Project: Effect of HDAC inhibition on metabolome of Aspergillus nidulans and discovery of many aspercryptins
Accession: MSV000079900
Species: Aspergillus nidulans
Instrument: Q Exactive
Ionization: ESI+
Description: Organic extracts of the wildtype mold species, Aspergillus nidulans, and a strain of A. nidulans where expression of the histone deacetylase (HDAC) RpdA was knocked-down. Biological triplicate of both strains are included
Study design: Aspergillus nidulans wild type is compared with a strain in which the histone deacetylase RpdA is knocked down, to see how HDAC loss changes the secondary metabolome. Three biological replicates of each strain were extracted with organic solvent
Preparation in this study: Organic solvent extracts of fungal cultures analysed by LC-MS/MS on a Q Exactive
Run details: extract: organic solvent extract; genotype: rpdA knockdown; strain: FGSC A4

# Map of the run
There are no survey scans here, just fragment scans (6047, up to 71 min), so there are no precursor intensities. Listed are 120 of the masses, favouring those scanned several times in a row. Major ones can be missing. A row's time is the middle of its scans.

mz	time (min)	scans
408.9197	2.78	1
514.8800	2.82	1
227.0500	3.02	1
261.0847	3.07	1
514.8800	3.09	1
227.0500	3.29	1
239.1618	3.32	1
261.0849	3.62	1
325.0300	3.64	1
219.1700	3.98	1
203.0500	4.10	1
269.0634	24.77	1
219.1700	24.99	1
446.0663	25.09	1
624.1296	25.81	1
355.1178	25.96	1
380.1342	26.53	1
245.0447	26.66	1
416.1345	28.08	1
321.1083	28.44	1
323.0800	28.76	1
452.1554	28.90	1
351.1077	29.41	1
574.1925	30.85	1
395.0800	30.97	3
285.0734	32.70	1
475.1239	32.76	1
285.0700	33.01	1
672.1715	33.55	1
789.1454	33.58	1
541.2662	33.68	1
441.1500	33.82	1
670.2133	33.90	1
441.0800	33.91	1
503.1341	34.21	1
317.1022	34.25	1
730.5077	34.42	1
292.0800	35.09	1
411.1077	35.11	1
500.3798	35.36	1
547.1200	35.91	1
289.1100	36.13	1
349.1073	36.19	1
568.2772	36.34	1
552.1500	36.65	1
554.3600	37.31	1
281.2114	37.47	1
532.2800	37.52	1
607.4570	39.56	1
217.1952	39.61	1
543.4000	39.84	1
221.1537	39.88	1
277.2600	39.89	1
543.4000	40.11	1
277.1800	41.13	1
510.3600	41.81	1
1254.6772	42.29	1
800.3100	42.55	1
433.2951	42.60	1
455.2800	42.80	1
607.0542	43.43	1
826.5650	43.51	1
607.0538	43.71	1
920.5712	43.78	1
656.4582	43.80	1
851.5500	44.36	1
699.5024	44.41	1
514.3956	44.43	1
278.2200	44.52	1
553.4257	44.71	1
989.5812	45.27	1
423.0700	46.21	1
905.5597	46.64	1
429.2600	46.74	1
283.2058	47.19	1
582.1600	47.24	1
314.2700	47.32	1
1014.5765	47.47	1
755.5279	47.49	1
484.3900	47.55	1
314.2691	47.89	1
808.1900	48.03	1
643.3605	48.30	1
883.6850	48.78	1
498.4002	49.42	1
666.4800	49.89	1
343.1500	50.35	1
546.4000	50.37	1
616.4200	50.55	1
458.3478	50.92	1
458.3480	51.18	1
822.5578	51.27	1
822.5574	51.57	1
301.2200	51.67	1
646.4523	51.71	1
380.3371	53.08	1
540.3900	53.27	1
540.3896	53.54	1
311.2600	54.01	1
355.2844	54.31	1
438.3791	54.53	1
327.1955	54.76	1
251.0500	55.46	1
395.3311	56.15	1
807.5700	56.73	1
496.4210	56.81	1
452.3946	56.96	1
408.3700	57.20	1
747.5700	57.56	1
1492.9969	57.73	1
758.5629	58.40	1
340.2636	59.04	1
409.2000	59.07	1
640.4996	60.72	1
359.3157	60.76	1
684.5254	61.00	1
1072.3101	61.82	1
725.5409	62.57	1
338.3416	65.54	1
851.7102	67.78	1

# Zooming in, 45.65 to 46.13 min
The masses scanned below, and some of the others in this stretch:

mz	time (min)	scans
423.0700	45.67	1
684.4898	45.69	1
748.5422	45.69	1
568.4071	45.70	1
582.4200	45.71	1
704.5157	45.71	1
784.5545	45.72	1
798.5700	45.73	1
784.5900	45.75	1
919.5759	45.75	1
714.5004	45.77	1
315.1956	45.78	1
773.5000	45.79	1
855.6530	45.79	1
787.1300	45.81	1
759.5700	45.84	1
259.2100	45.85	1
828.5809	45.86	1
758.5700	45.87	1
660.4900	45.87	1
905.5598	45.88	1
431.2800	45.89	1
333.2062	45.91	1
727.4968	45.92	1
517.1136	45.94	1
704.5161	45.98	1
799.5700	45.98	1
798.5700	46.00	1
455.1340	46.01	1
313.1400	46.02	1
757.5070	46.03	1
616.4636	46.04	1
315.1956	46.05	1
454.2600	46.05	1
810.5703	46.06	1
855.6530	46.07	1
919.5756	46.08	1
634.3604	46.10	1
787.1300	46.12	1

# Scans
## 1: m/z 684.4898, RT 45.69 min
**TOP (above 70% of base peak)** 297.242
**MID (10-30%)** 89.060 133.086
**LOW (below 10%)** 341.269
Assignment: Ion C34H70NO12+, likely [M+NH4]+ of C34H66O12; structure open. Estimated probability 0.86.
Assigned peaks: 89.060: C4H9O2+ | 133.086: C6H13O3+ | 297.242: C18H33O3+ | 341.269: C20H37O4+

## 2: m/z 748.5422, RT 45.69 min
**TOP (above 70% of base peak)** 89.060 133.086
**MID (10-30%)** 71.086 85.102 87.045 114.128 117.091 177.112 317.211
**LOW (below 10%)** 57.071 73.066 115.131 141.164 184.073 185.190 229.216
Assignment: [M+NH4]+ of C36H74O14; a weak lead is CCCCCCCCCCOCCOCCOCCOCCOCCOCCOCCOCCOCCOCCOCCOCCOCCO or something close to it. Estimated probability 0.58. Class: Organooxygen compounds.
Assigned peaks: 57.071: C4H9+ | 71.086: C5H11+ | 73.066: C4H9O+ | 85.102: C6H13+ | 87.045: C4H7O2+ | 89.060: C4H9O2+ | 117.091: C6H13O2+ | 133.086: C6H13O3+ | 141.164: C10H21+ | 177.112: C8H17O4+ | 185.190: C12H25O+ | 229.216: C14H29O2+

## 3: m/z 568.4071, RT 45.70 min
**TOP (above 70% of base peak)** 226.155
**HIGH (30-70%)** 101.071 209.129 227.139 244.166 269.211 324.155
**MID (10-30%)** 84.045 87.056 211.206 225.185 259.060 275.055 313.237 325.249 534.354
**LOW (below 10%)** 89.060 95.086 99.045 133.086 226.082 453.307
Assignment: Likely CCCCCCCCCCCCCC(=O)NC(CC(N)=O)C(=O)NC(CCC(N)=O)C(=O)NC(C=O)CC(C)C or a close isomer (C29H53N5O6, [M+H]+). Estimated probability 0.70. Class: Carboxylic acids and derivatives.
Assigned peaks: 84.045: C4H6NO+ | 87.056: C3H7N2O+ | 95.086: C7H11+ | 99.045: C5H7O2+ | 101.071: C4H9N2O+ | 209.129: C11H17N2O2+ | 211.206: C14H27O+ | 225.185: C14H25O2+ | 226.082: C9H12N3O4+ | 226.155: C11H20N3O2+ | 227.139: C11H19N2O3+ | 244.166: C11H22N3O3+ | 259.060: C14H11O5+ | 275.055: C14H11O6+ | 324.155: C15H22N3O5+ | 453.307: C23H41N4O5+

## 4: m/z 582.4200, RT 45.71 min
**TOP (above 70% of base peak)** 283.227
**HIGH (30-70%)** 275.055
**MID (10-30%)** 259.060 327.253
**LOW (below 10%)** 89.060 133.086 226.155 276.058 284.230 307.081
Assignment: By mass alone: 133.086 C6H13O3+, 89.060 C4H9O2+.

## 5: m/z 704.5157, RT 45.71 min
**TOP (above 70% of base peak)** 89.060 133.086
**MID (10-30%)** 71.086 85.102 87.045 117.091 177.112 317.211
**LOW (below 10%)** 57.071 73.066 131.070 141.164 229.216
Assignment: [M+NH4]+ of C34H70O13; a weak lead is CCCCCCCCCCOCCOCCOCCOCCOCCOCCOCCOCCOCCOCCOCCOCCO or something close to it. Estimated probability 0.53. Class: Organooxygen compounds.
Assigned peaks: 57.071: C4H9+ | 71.086: C5H11+ | 73.066: C4H9O+ | 85.102: C6H13+ | 87.045: C4H7O2+ | 89.060: C4H9O2+ | 117.091: C6H13O2+ | 131.070: C6H11O3+ | 133.086: C6H13O3+ | 141.164: C10H21+ | 177.112: C8H17O4+ | 229.216: C14H29O2+

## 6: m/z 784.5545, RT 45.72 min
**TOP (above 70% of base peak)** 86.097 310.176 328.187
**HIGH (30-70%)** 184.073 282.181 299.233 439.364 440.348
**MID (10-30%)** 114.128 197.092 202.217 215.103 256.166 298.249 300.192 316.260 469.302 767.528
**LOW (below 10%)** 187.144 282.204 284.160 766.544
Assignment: By mass alone: 114.128 C7H16N+, 86.097 C5H12N+.

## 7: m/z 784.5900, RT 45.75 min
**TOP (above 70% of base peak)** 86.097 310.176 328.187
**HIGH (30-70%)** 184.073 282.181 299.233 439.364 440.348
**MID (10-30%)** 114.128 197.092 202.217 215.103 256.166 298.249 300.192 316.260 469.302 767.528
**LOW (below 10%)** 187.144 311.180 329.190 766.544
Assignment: By mass alone: 114.128 C7H16N+, 86.097 C5H12N+.

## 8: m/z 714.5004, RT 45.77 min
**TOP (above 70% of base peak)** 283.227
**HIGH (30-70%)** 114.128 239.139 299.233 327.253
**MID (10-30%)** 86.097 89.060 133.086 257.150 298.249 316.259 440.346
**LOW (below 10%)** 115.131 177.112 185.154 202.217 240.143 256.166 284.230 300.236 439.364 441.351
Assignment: By mass alone: 133.086 C6H13O3+, 114.128 C7H16N+, 89.060 C4H9O2+, 86.097 C5H12N+.

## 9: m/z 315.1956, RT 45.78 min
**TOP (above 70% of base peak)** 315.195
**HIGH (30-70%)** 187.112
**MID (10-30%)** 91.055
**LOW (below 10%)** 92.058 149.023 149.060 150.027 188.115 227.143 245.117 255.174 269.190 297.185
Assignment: Tentative: 1,4a-dimethyl-9-oxo-7-propan-2-yl-3,4,10,10a-tetrahydro-2H-phenanthrene-1-carboxylic acid (C20H26O3, [M+H]+), C12(C)CCCC(C)(C(=O)O)C1CC(=O)c1cc(C(C)C)ccc12, or a close isomer. Compound class: Lipids and lipid-like molecules > Prenol lipids.
Assigned peaks: 187.112: C13H15O+ | 227.143: C16H19O+ (C4H8O2 lost) | 269.190: C19H25O+ (CH2O2 lost) | 315.195: C20H27O3+ precursor

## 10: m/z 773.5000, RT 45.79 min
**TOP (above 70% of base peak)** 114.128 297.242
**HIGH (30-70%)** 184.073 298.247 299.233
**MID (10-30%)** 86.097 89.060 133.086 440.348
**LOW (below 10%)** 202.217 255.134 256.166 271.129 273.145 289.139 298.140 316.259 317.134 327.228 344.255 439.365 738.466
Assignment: By mass alone: 133.086 C6H13O3+, 114.128 C7H16N+, 89.060 C4H9O2+, 86.097 C5H12N+.

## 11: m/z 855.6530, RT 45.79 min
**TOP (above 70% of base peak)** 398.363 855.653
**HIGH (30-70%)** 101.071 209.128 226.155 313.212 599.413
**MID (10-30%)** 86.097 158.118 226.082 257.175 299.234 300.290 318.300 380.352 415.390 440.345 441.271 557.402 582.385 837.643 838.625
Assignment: Neutral losses: H2O to 837.643. By mass alone: 101.071 C4H9N2O+, 86.097 C5H12N+.

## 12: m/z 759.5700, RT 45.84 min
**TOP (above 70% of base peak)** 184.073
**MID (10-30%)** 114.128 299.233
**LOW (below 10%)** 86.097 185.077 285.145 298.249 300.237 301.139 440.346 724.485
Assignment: A weak lead: PC 34:2, C42H80NO8P, [M+H]+. The selected precursor is its M+1 isotope peak. Estimated probability 0.70.

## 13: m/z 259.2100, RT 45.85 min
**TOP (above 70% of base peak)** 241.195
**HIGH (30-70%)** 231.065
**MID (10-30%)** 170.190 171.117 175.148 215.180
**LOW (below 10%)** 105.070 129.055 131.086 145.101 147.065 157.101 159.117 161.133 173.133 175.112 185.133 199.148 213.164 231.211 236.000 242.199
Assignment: Unassigned.

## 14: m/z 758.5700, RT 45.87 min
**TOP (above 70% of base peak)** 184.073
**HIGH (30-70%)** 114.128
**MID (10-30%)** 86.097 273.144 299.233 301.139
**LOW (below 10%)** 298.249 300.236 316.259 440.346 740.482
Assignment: Lipid: PC 34:2 (C42H80NO8P, [M+H]+). Sum composition; the individual chains are not resolved.
Assigned peaks: 86.097: C5H12N+ | 114.128: C7H16N+ | 184.073: C5H15NO4P+

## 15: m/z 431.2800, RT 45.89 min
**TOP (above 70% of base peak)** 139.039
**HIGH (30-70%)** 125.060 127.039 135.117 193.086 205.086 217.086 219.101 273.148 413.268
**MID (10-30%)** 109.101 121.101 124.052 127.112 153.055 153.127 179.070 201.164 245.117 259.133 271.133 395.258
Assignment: Composition C26H39O5+; not identified further. Estimated probability 0.99.
Assigned peaks: 109.101: C8H13+ | 121.101: C9H13+ | 124.052: C7H8O2+• | 125.060: C7H9O2+ | 127.039: C6H7O3+ | 127.112: C8H15O+ | 135.117: C10H15+ | 139.039: C7H7O3+ | 153.055: C8H9O3+ | 153.127: C10H17O+ | 179.070: C10H11O3+ | 193.086: C11H13O3+ | 201.164: C15H21+ | 205.086: C12H13O3+ | 217.086: C13H13O3+ | 219.101: C13H15O3+ | 245.117: C15H17O3+

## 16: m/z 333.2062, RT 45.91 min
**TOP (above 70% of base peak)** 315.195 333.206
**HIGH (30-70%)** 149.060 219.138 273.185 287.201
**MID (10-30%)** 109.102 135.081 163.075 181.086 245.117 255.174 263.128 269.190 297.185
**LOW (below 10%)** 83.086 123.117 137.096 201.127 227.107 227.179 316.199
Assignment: Composition C20H29O4+; not identified further. Estimated probability 1.00.
Assigned peaks: 83.086: C6H11+ | 109.102: C8H13+ | 123.117: C9H15+ | 135.081: C9H11O+ | 137.096: C9H13O+ | 149.060: C9H9O2+ | 163.075: C10H11O2+ | 181.086: C10H13O3+ | 201.127: C14H17O+ | 219.138: C14H19O2+ | 227.179: C17H23+ | 245.117: C15H17O3+ (C5H12O lost) | 255.174: C18H23O+ (C2H6O3 lost) | 263.128: C15H19O4+ (C5H10 lost) | 269.190: C19H25O+ (CH2O2 + H2O lost) | 273.185: C18H25O2+ (C2H4O2 lost) | 287.201: C19H27O2+ (CH2O2 lost) | 297.185: C20H25O2+ (2 H2O lost) | 315.195: C20H27O3+ (H2O lost) | 333.206: C20H29O4+ precursor

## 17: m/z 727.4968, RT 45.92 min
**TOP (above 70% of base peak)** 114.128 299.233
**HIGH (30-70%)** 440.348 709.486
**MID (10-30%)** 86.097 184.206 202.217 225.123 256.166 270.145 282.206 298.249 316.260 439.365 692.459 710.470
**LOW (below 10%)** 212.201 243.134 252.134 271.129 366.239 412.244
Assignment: Tentative composition C36H67N6O9+. Estimated probability 0.59.
Assigned peaks: 86.097: C5H12N+ | 114.128: C7H16N+ | 184.206: C12H26N+ | 202.217: C12H28NO+ | 212.201: C13H26NO+ | 225.123: C11H17N2O3+ | 243.134: C11H19N2O4+ | 252.134: C12H18N3O3+ | 256.166: C12H22N3O3+ | 270.145: C12H20N3O4+ | 271.129: C12H19N2O5+ | 439.365: C24H47N4O3+ | 692.459: C36H62N5O8+ (H2O + NH3 lost) | 709.486: C36H65N6O8+ (H2O lost)

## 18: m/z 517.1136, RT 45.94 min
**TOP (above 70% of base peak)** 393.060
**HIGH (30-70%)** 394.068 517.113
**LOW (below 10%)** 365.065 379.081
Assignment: Ion C28H21O10+, likely [M+H]+ of C28H20O10; structure open.

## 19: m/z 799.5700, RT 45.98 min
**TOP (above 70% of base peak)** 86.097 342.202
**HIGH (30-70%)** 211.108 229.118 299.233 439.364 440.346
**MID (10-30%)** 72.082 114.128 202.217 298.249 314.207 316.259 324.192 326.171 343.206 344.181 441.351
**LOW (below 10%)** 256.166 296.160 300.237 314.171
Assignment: By mass alone: 114.128 C7H16N+, 86.097 C5H12N+, 72.082 C4H10N+.

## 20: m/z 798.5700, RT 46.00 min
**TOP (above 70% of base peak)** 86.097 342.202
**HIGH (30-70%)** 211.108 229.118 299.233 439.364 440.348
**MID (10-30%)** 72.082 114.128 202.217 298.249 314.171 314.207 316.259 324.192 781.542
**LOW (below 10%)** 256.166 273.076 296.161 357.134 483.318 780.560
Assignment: By mass alone: 114.128 C7H16N+, 86.097 C5H12N+, 72.082 C4H10N+.

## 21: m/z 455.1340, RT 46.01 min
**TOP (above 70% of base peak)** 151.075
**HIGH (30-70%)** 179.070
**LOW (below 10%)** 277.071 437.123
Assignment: Ion C24H23O9+, likely [M+H]+ of C24H22O9; structure open. Estimated probability 0.77.
Assigned peaks: 151.075: C9H11O2+ | 179.070: C10H11O3+

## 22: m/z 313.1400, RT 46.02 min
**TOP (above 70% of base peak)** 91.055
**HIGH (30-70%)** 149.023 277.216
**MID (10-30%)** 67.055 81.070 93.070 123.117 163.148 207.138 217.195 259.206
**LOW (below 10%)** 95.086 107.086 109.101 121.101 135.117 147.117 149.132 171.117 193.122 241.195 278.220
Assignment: Tentative composition C14H21N2O6+. The call may need more than this one scan. Estimated probability 0.54.
Assigned peaks: 67.055: C5H7+ | 81.070: C6H9+ | 91.055: C7H7+ | 93.070: C7H9+ | 95.086: C7H11+ | 107.086: C8H11+ | 109.101: C8H13+ | 121.101: C9H13+ | 123.117: C9H15+ | 135.117: C10H15+ | 147.117: C11H15+ | 149.023: C8H5O3+ | 149.132: C11H17+ | 163.148: C12H19+ | 171.117: C13H15+ | 193.122: C12H17O2+ | 207.138: C13H19O2+

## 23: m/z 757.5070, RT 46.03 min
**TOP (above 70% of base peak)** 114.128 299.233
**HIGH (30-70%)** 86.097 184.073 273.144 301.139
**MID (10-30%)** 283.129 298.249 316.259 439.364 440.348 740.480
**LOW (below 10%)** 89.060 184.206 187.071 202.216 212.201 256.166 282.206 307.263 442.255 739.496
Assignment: By mass alone: 114.128 C7H16N+, 89.060 C4H9O2+, 86.097 C5H12N+.

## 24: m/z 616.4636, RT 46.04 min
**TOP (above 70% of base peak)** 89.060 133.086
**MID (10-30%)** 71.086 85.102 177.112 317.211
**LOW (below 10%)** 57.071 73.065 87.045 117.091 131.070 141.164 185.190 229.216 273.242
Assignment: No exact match. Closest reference: Polidocanol, CCCCCCCCCCCCOCCOCCOCCOCCOCCOCCOCCOCCOCCO ([M+NH4]+ 600.4681), shifted by +15.9949 (+O). (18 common, 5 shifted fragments) Ion C30H66NO11+, neutral C30H62O11. Suggests an extra oxygen (hydroxylated or oxidized form). The formula is firmer than the structure.
Assigned peaks: 57.071: C4H9+ | 71.086: C5H11+ | 73.065: C4H9O+ | 85.102: C6H13+ | 87.045: C4H7O2+ | 89.060: C4H9O2+ | 117.091: C6H13O2+ | 131.070: C6H11O3+ | 133.086: C6H13O3+ | 177.112: C8H17O4+ | 185.190: C12H25O+ | 229.216: C14H29O2+

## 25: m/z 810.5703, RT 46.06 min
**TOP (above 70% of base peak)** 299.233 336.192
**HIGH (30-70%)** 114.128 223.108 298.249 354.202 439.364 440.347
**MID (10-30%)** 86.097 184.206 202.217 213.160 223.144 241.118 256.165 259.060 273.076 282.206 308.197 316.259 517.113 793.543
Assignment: By mass alone: 114.128 C7H16N+, 86.097 C5H12N+.

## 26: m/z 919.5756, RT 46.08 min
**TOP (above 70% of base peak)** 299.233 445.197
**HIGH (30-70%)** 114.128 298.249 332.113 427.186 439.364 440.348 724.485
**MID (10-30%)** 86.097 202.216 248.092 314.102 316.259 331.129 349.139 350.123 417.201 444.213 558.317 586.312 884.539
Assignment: Neutral losses: H2O + NH3 to 884.539. By mass alone: 114.128 C7H16N+, 86.097 C5H12N+.

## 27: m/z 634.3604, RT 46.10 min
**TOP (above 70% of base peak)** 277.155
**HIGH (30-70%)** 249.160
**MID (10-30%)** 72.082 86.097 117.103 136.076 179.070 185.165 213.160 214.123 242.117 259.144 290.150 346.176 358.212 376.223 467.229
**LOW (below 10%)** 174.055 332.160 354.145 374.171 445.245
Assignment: Ion C35H48N5O6+, likely [M+H]+ of C35H47N5O6; structure open. Estimated probability 0.92.
Assigned peaks: 72.082: C4H10N+ | 86.097: C5H12N+ | 117.103: C5H13N2O+ | 136.076: C8H10NO+ | 174.055: C10H8NO2+ | 179.070: C10H11O3+ | 185.165: C10H21N2O+ | 213.160: C11H21N2O2+ | 214.123: C14H16NO+ | 242.117: C15H16NO2+ | 259.144: C15H19N2O2+ | 277.155: C13H19N5O2+• | 332.160: C17H22N3O4+ | 358.212: C20H28N3O3+ | 374.171: C19H24N3O5+ | 445.245: C23H33N4O5+

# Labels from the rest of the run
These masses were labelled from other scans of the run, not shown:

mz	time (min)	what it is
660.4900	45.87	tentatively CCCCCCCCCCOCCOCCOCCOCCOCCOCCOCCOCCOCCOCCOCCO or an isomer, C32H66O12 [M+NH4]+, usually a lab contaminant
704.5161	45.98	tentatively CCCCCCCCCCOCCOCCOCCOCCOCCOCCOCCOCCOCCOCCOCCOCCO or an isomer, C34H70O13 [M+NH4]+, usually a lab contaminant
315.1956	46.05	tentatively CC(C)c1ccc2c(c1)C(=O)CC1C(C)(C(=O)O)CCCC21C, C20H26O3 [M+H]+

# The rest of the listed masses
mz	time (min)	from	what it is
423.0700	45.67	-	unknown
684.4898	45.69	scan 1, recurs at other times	probably C34H66O12 [M+NH4]+ (perhaps background, or a peak's tail)
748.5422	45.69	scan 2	tentatively CCCCCCCCCCOCCOCCOCCOCCOCCOCCOCCOCCOCCOCCOCCOCCOCCO or an isomer, C36H74O14 [M+NH4]+, usually a lab contaminant
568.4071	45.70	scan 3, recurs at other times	likely CCCCCCCCCCCCCC(=O)NC(CC(N)=O)C(=O)NC(CCC(N)=O)C(=O)NC(C=O)CC(C)C or an isomer, C29H53N5O6 [M+H]+ (perhaps background, or a peak's tail)
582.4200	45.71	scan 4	unknown
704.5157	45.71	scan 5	tentatively CCCCCCCCCCOCCOCCOCCOCCOCCOCCOCCOCCOCCOCCOCCOCCO or an isomer, C34H70O13 [M+NH4]+, usually a lab contaminant
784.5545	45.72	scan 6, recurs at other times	unknown (perhaps background, or a peak's tail)
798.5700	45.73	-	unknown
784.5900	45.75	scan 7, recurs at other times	unknown (perhaps background, or a peak's tail)
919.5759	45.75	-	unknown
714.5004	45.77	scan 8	unknown
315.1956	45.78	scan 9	tentatively 1,4a-dimethyl-9-oxo-7-propan-2-yl-3,4,10,10a-tetrahydro-2H-phenanthrene-1-carboxylic acid or an isomer, C20H26O3 [M+H]+
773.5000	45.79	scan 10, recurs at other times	unknown (perhaps background, or a peak's tail)
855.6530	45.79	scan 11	unknown
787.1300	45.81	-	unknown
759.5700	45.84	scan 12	perhaps an isotope peak of C42H81NO8P+
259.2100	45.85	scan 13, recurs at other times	unknown (perhaps background, or a peak's tail)
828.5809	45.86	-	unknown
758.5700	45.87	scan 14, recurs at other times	PC 34:2, C42H80NO8P [M+H]+ (perhaps background, or a peak's tail)
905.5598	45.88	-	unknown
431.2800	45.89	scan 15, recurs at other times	C26H39O5+ (perhaps background, or a peak's tail)
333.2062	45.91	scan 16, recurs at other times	C20H29O4+ (perhaps background, or a peak's tail)
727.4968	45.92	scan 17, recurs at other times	tentatively C36H67N6O9+ (perhaps background, or a peak's tail)
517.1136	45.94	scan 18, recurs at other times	probably C28H20O10 [M+H]+ (perhaps background, or a peak's tail)
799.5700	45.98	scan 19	unknown
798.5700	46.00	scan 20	unknown
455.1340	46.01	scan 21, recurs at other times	probably C24H22O9 [M+H]+ (perhaps background, or a peak's tail)
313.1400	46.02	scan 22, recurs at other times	tentatively C14H21N2O6+ (perhaps background, or a peak's tail)
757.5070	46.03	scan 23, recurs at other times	unknown (perhaps background, or a peak's tail)
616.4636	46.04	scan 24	probably C30H62O11 [M+NH4]+, in a PEG-type series, so probably a contaminant
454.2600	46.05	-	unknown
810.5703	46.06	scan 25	unknown
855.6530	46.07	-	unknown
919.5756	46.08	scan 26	unknown
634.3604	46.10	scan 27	probably C35H47N5O6 [M+H]+
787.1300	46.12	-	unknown